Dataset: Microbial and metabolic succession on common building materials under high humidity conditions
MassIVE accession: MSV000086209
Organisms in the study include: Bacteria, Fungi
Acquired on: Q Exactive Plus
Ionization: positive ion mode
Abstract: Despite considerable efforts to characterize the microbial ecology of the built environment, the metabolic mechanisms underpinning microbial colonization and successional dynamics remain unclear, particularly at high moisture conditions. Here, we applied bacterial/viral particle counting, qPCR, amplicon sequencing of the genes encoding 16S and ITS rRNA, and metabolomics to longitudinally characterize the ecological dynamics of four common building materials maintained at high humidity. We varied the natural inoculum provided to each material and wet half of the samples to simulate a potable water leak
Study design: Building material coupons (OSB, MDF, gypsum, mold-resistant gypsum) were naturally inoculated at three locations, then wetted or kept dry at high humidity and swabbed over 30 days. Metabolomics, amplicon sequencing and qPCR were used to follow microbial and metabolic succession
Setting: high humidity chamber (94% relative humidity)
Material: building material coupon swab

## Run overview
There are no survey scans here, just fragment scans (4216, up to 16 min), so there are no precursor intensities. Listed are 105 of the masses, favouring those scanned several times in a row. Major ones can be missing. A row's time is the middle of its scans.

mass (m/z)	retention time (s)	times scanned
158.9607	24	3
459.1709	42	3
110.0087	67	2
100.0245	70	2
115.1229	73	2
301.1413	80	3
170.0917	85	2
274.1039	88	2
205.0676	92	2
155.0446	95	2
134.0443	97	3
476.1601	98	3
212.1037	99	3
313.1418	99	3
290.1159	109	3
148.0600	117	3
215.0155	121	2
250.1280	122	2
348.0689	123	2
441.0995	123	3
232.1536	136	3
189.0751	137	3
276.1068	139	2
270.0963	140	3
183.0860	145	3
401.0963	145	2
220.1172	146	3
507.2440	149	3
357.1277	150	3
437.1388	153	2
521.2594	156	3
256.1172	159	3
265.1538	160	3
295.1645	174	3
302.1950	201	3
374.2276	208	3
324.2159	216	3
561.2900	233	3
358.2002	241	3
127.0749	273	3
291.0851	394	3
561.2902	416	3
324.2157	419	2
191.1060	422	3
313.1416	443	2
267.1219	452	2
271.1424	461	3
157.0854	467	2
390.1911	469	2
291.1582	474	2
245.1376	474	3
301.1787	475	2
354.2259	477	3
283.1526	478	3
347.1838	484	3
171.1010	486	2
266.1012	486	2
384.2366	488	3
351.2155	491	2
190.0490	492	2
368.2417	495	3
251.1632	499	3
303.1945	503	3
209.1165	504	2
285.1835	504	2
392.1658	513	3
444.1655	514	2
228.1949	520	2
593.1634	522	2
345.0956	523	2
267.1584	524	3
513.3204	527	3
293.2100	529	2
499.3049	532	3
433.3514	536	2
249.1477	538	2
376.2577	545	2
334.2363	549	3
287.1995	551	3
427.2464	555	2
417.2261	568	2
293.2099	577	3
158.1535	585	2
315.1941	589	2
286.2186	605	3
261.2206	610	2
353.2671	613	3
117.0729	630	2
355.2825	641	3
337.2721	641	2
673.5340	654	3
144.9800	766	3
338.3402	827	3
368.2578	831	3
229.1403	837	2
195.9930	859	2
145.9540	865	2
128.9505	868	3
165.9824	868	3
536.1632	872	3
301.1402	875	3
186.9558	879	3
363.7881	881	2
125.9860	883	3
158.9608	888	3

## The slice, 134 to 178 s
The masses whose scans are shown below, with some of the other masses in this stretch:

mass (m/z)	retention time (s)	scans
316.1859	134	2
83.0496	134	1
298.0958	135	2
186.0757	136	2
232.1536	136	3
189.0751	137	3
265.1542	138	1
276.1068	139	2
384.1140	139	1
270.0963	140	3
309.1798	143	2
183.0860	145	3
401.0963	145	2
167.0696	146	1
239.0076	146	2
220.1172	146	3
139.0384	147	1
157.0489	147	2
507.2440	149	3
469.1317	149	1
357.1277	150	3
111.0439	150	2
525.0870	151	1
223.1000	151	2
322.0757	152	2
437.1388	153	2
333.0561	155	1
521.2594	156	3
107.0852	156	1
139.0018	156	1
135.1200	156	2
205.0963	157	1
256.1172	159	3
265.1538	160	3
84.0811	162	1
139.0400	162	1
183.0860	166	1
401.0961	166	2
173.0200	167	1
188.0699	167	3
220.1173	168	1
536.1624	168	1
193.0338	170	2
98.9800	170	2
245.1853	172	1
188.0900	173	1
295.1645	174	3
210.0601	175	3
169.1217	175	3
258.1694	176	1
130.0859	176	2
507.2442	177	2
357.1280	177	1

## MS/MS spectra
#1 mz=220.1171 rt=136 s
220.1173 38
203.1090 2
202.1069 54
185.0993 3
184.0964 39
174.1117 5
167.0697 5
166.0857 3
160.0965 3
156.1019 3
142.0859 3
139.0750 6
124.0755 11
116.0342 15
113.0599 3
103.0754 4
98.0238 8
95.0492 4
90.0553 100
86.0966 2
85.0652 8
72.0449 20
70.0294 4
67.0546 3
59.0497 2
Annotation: Neutral formula C9H17NO5 ([M+H]+); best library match pantothenic acid, SMILES CC(C)(CO)C(O)C(=O)NCCC(=O)O. Compound class: Organooxygen compounds.
Peak formulas, by exact mass: 59.0497 C3H7O+ | 67.0546 C5H7+ | 70.0294 C3H4NO+ | 72.0449 C3H6NO+ | 85.0652 C5H9O+ | 90.0553 C3H8NO2+ | 95.0492 C6H7O+ | 98.0238 C4H4NO2+ | 103.0754 C5H11O2+ from *C(O)C(C)(C)CO | 113.0599 C6H9O2+ | 116.0342 C4H6NO3+ from *C(=O)NCCC(=O)O | 124.0755 C7H10NO+ | 142.0859 C7H12NO2+ (C2H6O3 lost) | 156.1019 C8H14NO2+ (CH2O2 + H2O lost) | 160.0965 C7H14NO3+ from *CNC(=O)C(O)C(C)(C)CO | 174.1117 C8H16NO3+ (CH2O2 lost) | 184.0964 C9H14NO3+ (2 H2O lost) | 202.1069 C9H16NO4+ (H2O lost) | 220.1173 precursor

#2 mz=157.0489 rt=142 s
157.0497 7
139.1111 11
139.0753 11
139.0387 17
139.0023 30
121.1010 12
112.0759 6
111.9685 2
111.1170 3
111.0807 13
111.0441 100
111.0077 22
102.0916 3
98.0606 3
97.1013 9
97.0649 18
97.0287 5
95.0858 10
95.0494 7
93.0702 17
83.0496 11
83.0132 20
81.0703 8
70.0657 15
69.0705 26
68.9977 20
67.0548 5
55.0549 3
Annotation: The ion is best explained as C7H9O4+.
Peak formulas, by exact mass: 67.0548 C5H7+ (C2H2O4 lost) | 68.9977 C3HO2+ (C4H8O2 lost) | 69.0705 C5H9+ (C2O4 lost) | 83.0132 C4H3O2+ (C3H6O2 lost) | 83.0496 C5H7O+ (C2H2O3 lost) | 95.0494 C6H7O+ (CH2O3 lost) | 97.0287 C5H5O2+ (C2H4O2 lost) | 111.0077 C5H3O3+ (C2H6O lost) | 111.0441 C6H7O2+ (CH2O2 lost) | 139.0387 C7H7O3+ (H2O lost) | 157.0497 precursor

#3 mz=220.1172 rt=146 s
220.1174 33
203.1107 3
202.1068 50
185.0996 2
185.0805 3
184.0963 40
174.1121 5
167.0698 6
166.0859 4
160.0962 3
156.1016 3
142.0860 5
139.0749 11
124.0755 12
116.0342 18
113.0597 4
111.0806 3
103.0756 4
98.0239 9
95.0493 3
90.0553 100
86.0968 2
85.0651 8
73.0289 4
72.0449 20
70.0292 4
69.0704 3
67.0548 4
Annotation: Level 2: pantothenic acid | C9H17NO5 | [M+H]+ | CC(C)(CO)C(O)C(=O)NCCC(=O)O. Class: Organic oxygen compounds / Organooxygen compounds.
Peak formulas, by exact mass: 67.0548 C5H7+ | 69.0704 C5H9+ | 70.0292 C3H4NO+ | 72.0449 C3H6NO+ | 73.0289 C3H5O2+ | 85.0651 C5H9O+ | 86.0968 C5H12N+ | 90.0553 C3H8NO2+ | 95.0493 C6H7O+ | 98.0239 C4H4NO2+ | 103.0756 C5H11O2+ from *C(O)C(C)(C)CO | 113.0597 C6H9O2+ | 116.0342 C4H6NO3+ from *C(=O)NCCC(=O)O | 124.0755 C7H10NO+ | 142.0860 C7H12NO2+ (C2H6O3 lost) | 156.1016 C8H14NO2+ (CH2O2 + H2O lost) | 160.0962 C7H14NO3+ from *CNC(=O)C(O)C(C)(C)CO | 166.0859 C9H12NO2+ (3 H2O lost) | 174.1121 C8H16NO3+ (CH2O2 lost) | 184.0963 C9H14NO3+ (2 H2O lost) | 202.1068 C9H16NO4+ (H2O lost) | 220.1174 precursor

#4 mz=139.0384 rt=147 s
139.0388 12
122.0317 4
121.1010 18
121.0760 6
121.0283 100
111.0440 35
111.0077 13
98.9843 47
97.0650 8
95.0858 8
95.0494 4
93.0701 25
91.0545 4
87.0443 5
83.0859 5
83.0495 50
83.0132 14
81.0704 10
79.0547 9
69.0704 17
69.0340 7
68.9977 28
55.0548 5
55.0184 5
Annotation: Ion formula C7H7O3+; adduct and structure open. May be an in-source fragment.
Peak formulas, by exact mass: 55.0184 C3H3O+ (C4H4O2 lost) | 55.0548 C4H7+ (C3O3 lost) | 68.9977 C3HO2+ (C4H6O lost) | 69.0340 C4H5O+ (C3H2O2 lost) | 83.0132 C4H3O2+ (C3H4O lost) | 83.0495 C5H7O+ (C2O2 lost) | 111.0077 C5H3O3+ (C2H4 lost) | 111.0440 C6H7O2+ (CO lost) | 121.0283 C7H5O2+ (H2O lost) | 139.0388 precursor

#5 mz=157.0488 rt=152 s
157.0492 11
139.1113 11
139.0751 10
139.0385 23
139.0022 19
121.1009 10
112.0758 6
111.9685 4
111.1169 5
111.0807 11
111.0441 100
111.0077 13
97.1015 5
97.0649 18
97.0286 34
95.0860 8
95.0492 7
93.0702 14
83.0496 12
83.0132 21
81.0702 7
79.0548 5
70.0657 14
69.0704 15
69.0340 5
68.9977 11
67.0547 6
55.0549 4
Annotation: Precursor ion composition C7H9O4+; no structure assigned.
Peak formulas, by exact mass: 55.0549 C4H7+ | 67.0547 C5H7+ (C2H2O4 lost) | 68.9977 C3HO2+ (C4H8O2 lost) | 69.0340 C4H5O+ (C3H4O3 lost) | 69.0704 C5H9+ (C2O4 lost) | 79.0548 C6H7+ (CH2O4 lost) | 83.0132 C4H3O2+ (C3H6O2 lost) | 83.0496 C5H7O+ (C2H2O3 lost) | 95.0492 C6H7O+ (CH2O3 lost) | 97.0286 C5H5O2+ (C2H4O2 lost) | 111.0077 C5H3O3+ (C2H6O lost) | 111.0441 C6H7O2+ (CH2O2 lost) | 139.0385 C7H7O3+ (H2O lost) | 157.0492 precursor

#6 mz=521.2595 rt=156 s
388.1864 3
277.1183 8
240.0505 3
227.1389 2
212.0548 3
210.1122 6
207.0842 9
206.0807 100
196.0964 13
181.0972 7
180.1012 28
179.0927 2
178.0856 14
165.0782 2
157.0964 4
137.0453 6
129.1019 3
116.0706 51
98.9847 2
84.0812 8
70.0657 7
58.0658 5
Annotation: Low-mass fragments fit 116.0706 C5H10NO2+, 84.0812 C5H10N+, 70.0657 C4H8N+, 58.0658 C3H8N+.

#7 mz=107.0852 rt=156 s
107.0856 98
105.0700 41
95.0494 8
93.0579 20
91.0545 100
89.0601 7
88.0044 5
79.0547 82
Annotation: Ion formula C8H11+; adduct and structure open. May be an in-source fragment.
Peak formulas, by exact mass: 79.0547 C6H7+ (C2H4 lost) | 91.0545 C7H7+ (CH4 lost) | 107.0856 precursor

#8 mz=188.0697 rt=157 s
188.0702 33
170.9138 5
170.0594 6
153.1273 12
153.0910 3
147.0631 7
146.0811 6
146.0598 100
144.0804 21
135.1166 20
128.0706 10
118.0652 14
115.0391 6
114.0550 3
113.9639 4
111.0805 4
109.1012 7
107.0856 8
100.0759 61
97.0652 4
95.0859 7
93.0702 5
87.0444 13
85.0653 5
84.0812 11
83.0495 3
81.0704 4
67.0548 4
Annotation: Ion formula C11H10NO2+; adduct and structure open.
Peak formulas, by exact mass: 118.0652 C8H8N+ (C3H2O2 lost) | 144.0804 C10H10N+ (CO2 lost) | 146.0598 C9H8NO+ (C2H2O lost) | 170.0594 C11H8NO+ (H2O lost) | 188.0702 precursor

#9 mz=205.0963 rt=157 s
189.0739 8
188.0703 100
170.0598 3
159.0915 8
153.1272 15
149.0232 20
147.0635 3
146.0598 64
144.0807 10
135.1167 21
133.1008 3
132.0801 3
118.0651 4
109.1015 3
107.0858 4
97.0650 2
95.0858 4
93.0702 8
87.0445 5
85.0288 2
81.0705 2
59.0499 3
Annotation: Tentative: Tryptophan (C11H12N2O2, [M+H]+), NC(Cc1c[nH]c2ccccc12)C(=O)O, or a close isomer. Alternative with the same formula: O=C(O)CNCc1c[nH]c2ccccc12. (Indoles and derivatives).
Peak formulas, by exact mass: 118.0651 C8H8N+ (C3H5NO2 lost) | 132.0801 C9H10N+ (C2H3NO2 lost) | 144.0807 C10H10N+ (CH3NO2 lost) | 146.0598 C9H8NO+ (C2H5NO lost) | 159.0915 C10H11N2+ (CH2O2 lost) | 170.0598 C11H8NO+ (H2O + NH3 lost) | 188.0703 C11H10NO2+ (NH3 lost)

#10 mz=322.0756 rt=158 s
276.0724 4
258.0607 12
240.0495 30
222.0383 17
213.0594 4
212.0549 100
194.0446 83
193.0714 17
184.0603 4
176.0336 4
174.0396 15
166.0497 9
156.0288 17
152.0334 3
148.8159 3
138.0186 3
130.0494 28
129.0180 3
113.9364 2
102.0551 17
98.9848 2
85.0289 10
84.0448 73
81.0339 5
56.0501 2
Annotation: C11H16NO10+; most likely C11H15NO10 as [M+H]+. No structure assigned. Likely class: Carboxylic acids and derivatives.
Peak formulas, by exact mass: 81.0339 C5H5O+ | 84.0448 C4H6NO+ | 85.0289 C4H5O2+ | 102.0551 C4H8NO2+ | 130.0494 C5H8NO3+ | 156.0288 C6H6NO4+ | 166.0497 C8H8NO3+ | 174.0396 C6H8NO5+ | 193.0714 C7H13O6+ | 194.0446 C9H8NO4+ | 212.0549 C9H10NO5+ | 240.0495 C10H10NO6+ | 258.0607 C10H12NO7+ (CH2O2 + H2O lost)

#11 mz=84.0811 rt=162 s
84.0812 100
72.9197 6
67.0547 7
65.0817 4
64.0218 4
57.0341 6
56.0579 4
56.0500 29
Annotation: Best ion formula, uncertain: C5H10N+.
Peak formulas, by exact mass: 56.0500 C3H6N+ (C2H4 lost) | 67.0547 C5H7+ (NH3 lost) | 84.0812 precursor

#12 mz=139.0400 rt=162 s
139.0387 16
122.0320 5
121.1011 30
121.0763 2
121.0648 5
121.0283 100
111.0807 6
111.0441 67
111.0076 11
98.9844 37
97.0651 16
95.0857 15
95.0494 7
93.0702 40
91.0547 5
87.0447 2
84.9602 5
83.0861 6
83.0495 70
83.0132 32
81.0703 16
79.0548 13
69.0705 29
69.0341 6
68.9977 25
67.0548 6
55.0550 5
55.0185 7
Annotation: Ion formula C7H7O3+; adduct and structure open.
Peak formulas, by exact mass: 55.0185 C3H3O+ (C4H4O2 lost) | 55.0550 C4H7+ (C3O3 lost) | 67.0548 C5H7+ (C2O3 lost) | 68.9977 C3HO2+ (C4H6O lost) | 69.0341 C4H5O+ (C3H2O2 lost) | 83.0132 C4H3O2+ (C3H4O lost) | 83.0495 C5H7O+ (C2O2 lost) | 95.0494 C6H7O+ (CO2 lost) | 111.0076 C5H3O3+ (C2H4 lost) | 111.0441 C6H7O2+ (CO lost) | 121.0283 C7H5O2+ (H2O lost) | 139.0387 precursor

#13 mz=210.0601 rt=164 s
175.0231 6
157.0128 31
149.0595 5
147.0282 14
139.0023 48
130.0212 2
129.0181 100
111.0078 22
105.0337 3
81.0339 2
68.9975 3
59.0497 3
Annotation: C6H8O7, seen as [M+NH4]+. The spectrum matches Citric acid, O=C(O)CC(O)(CC(=O)O)C(=O)O (MSI level 2). (Carboxylic acids and derivatives).
Peak formulas, by exact mass: 68.9975 C3HO2+ | 111.0078 C5H3O3+ | 129.0181 C5H5O4+ | 147.0282 C5H7O5+ (CH5NO2 lost) | 157.0128 C6H5O5+ (2 H2O + NH3 lost) | 175.0231 C6H7O6+ (H2O + NH3 lost)

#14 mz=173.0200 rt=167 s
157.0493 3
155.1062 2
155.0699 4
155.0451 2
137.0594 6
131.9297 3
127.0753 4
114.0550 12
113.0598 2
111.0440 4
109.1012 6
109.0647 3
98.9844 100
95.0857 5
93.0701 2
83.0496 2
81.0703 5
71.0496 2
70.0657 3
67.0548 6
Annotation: C3H10O6P+; most likely C3H9O6P as [M+H]+. No structure assigned.
Peak formulas, by exact mass: 98.9844 H4O4P+ (C3H6O2 lost)
Structure candidates for C3H9O6P [M+H]+, most likely first: Glycerol 3-phosphate, O=P(O)(O)OCC(O)CO 0.35 | Glycerol 2-phosphate, O=P(O)(O)OC(CO)CO 0.11 | 1,2-dihydroxypropyl dihydrogen phosphate, CC(O)C(O)OP(=O)(O)O 0.05 | 1,1-dihydroxypropan-2-yl dihydrogen phosphate, CC(OP(=O)(O)O)C(O)O 0.04 | something else 0.45

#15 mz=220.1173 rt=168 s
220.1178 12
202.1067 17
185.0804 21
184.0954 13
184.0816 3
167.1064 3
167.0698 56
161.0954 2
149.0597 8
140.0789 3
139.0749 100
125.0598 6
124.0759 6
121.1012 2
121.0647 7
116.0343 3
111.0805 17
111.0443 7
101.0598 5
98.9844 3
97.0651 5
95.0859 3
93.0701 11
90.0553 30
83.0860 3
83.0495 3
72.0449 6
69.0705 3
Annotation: Ion formula C9H18NO5+; adduct and structure open.
Peak formulas, by exact mass: 93.0701 C7H9+ | 97.0651 C6H9O+ | 101.0598 C5H9O2+ | 111.0443 C6H7O2+ | 111.0805 C7H11O+ | 121.0647 C8H9O+ | 125.0598 C7H9O2+ | 139.0749 C8H11O2+ | 149.0597 C9H9O2+ | 167.0698 C9H11O3+ (2 H2O + NH3 lost) | 185.0804 C9H13O4+ (H2O + NH3 lost) | 202.1067 C9H16NO4+ (H2O lost) | 220.1178 precursor

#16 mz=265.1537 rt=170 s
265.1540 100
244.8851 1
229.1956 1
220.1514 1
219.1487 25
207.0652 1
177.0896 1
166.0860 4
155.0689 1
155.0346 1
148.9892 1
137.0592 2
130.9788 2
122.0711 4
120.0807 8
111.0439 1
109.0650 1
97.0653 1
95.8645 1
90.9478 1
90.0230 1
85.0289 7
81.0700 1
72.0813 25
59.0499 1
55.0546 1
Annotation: C14H21N2O3+; most likely C14H20N2O3 as [M+H]+. No structure assigned. Likely class: Carboxylic acids and derivatives.
Peak formulas, by exact mass: 55.0546 C4H7+ | 72.0813 C4H10N+ | 85.0289 C4H5O2+ | 97.0653 C6H9O+ | 111.0439 C6H7O2+ | 120.0807 C8H10N+ | 137.0592 C8H9O2+ | 166.0860 C9H12NO2+ (C5H9NO lost) | 219.1487 C13H19N2O+ (CH2O2 lost) | 265.1540 precursor
Structure candidates for C14H20N2O3 [M+H]+, most likely first: Valylphenylalanine, CC(C)C(N)C(=O)NC(Cc1ccccc1)C(=O)O 0.10 | CC(C)C(NC(=O)CNCc1ccccc1)C(=O)O 0.06 | something else 0.84

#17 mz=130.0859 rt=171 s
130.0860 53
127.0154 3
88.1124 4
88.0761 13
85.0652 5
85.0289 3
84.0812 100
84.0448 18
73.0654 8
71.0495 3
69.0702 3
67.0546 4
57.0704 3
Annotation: C6H12NO2+; most likely C6H11NO2 as [M+H]+. No structure assigned.
Peak formulas, by exact mass: 67.0546 C5H7+ (CH5NO2 lost) | 73.0654 C4H9O+ (C2H3NO lost) | 84.0448 C4H6NO+ (C2H6O lost) | 84.0812 C5H10N+ (CH2O2 lost) | 85.0652 C5H9O+ (CH3NO lost) | 88.0761 C4H10NO+ (C2H2O lost) | 130.0860 precursor
Structure candidates for C6H11NO2 [M+H]+, most likely first: 2-iminohexanoic acid, CCCCC(=N)C(=O)O 0.06 | vigabatrin, C=CC(N)CCC(=O)O 0.06 | 2-imino-3-methylpentanoic acid, CCC(C)C(=N)C(=O)O 0.05 | something else 0.83

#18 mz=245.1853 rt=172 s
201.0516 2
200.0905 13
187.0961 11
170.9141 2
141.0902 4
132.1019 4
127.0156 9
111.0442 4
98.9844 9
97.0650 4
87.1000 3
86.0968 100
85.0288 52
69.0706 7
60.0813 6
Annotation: Ion formula C12H25N2O3+; adduct and structure open.
Peak formulas, by exact mass: 60.0813 C3H10N+ | 69.0706 C5H9+ | 85.0288 C4H5O2+ | 86.0968 C5H12N+ | 97.0650 C6H9O+ | 111.0442 C6H7O2+ | 132.1019 C6H14NO2+

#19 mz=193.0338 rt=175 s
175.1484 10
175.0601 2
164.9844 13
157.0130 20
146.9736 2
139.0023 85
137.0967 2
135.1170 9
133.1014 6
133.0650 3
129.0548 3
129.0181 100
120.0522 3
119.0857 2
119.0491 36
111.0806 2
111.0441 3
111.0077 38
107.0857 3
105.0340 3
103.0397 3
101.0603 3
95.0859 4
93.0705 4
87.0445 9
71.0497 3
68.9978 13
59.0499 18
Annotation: Tentative: Citric acid (C6H8O7, [M+H]+), O=C(O)CC(O)(CC(=O)O)C(=O)O, or a close isomer. Class: Carboxylic acids and derivatives.
Peak formulas, by exact mass: 68.9978 C3HO2+ | 111.0077 C5H3O3+ | 129.0181 C5H5O4+ (CH2O2 + H2O lost) | 157.0130 C6H5O5+ (2 H2O lost)

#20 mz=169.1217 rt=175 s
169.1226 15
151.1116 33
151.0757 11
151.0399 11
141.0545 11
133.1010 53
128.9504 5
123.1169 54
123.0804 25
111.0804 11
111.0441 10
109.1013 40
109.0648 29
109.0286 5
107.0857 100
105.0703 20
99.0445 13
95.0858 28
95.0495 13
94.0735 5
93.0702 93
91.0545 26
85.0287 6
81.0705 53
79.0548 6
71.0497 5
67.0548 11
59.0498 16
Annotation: Ion formula C10H17O2+; adduct and structure open.
Peak formulas, by exact mass: 59.0498 C3H7O+ | 67.0548 C5H7+ | 71.0497 C4H7O+ (C6H10O lost) | 79.0548 C6H7+ (C4H10O2 lost) | 81.0705 C6H9+ (C4H8O2 lost) | 85.0287 C4H5O2+ (C6H12 lost) | 91.0545 C7H7+ | 93.0702 C7H9+ (C3H8O2 lost) | 95.0495 C6H7O+ (C4H10O lost) | 95.0858 C7H11+ (C3H6O2 lost) | 99.0445 C5H7O2+ (C5H10 lost) | 105.0703 C8H9+ | 107.0857 C8H11+ (C2H6O2 lost) | 109.0648 C7H9O+ (C3H8O lost) | 109.1013 C8H13+ (C2H4O2 lost) | 111.0441 C6H7O2+ (C4H10 lost) | 111.0804 C7H11O+ (C3H6O lost) | 123.0804 C8H11O+ (C2H6O lost) | 123.1169 C9H15+ (CH2O2 lost) | 133.1010 C10H13+ (2 H2O lost) | 151.1116 C10H15O+ (H2O lost) | 169.1226 precursor

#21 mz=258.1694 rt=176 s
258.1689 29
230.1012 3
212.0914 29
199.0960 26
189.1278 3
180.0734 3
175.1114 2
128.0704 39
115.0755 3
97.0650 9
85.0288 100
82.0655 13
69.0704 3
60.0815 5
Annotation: CAR 6:1, C13H23NO4, [M+H]+; acylcarnitine by its class-specific fragments.
Peak formulas, by exact mass: 60.0815 C3H10N+ | 82.0655 C5H8N+ | 85.0288 C4H5O2+ | 97.0650 C6H9O+ | 128.0704 C6H10NO2+ | 199.0960 C10H15O4+ (C3H9N lost) | 258.1689 precursor

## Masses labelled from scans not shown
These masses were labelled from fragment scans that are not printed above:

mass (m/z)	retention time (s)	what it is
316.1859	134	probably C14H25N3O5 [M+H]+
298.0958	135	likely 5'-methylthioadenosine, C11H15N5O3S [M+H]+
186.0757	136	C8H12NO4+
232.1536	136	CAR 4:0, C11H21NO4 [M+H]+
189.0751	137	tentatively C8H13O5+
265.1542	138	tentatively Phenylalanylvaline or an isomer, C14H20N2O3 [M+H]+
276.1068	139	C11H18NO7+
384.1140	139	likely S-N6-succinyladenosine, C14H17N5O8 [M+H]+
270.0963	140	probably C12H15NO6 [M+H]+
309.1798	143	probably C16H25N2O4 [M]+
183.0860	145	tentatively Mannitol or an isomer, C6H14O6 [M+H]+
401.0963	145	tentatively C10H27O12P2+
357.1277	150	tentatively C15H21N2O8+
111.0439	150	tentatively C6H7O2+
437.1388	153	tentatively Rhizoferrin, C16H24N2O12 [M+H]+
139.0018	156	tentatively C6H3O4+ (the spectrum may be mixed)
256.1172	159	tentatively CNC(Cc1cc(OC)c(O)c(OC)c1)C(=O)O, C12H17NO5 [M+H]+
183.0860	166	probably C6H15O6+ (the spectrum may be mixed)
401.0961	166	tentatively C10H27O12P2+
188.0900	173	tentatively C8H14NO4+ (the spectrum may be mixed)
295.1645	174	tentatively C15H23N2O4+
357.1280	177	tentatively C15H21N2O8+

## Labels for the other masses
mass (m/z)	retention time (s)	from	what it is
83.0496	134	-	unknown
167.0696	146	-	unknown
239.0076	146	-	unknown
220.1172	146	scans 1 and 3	putatively pantothenic acid, C9H17NO5 [M+H]+
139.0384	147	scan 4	C7H7O3+
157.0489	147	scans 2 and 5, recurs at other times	C7H9O4+ (perhaps background, or a peak's tail)
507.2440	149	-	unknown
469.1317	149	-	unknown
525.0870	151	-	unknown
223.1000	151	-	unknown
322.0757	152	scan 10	probably C11H15NO10 [M+H]+
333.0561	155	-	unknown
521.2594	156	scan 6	unknown
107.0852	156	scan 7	C8H11+
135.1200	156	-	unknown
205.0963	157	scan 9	tentatively Tryptophan or an isomer, C11H12N2O2 [M+H]+
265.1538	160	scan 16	probably C14H20N2O3 [M+H]+
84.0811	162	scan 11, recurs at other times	tentatively C5H10N+ (perhaps background, or a peak's tail)
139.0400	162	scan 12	C7H7O3+
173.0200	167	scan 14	probably C3H9O6P [M+H]+
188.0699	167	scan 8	C11H10NO2+
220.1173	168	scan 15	C9H18NO5+
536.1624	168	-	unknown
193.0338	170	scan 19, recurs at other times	tentatively Citric acid or an isomer, C6H8O7 [M+H]+ (perhaps background, or a peak's tail)
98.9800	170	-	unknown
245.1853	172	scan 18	C12H25N2O3+
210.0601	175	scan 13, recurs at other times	putatively Citric acid, C6H8O7 [M+NH4]+ (perhaps background, or a peak's tail)
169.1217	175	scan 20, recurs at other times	C10H17O2+ (perhaps background, or a peak's tail)
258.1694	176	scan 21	CAR 6:1, C13H23NO4 [M+H]+
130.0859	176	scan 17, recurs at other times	probably C6H11NO2 [M+H]+ (perhaps background, or a peak's tail)
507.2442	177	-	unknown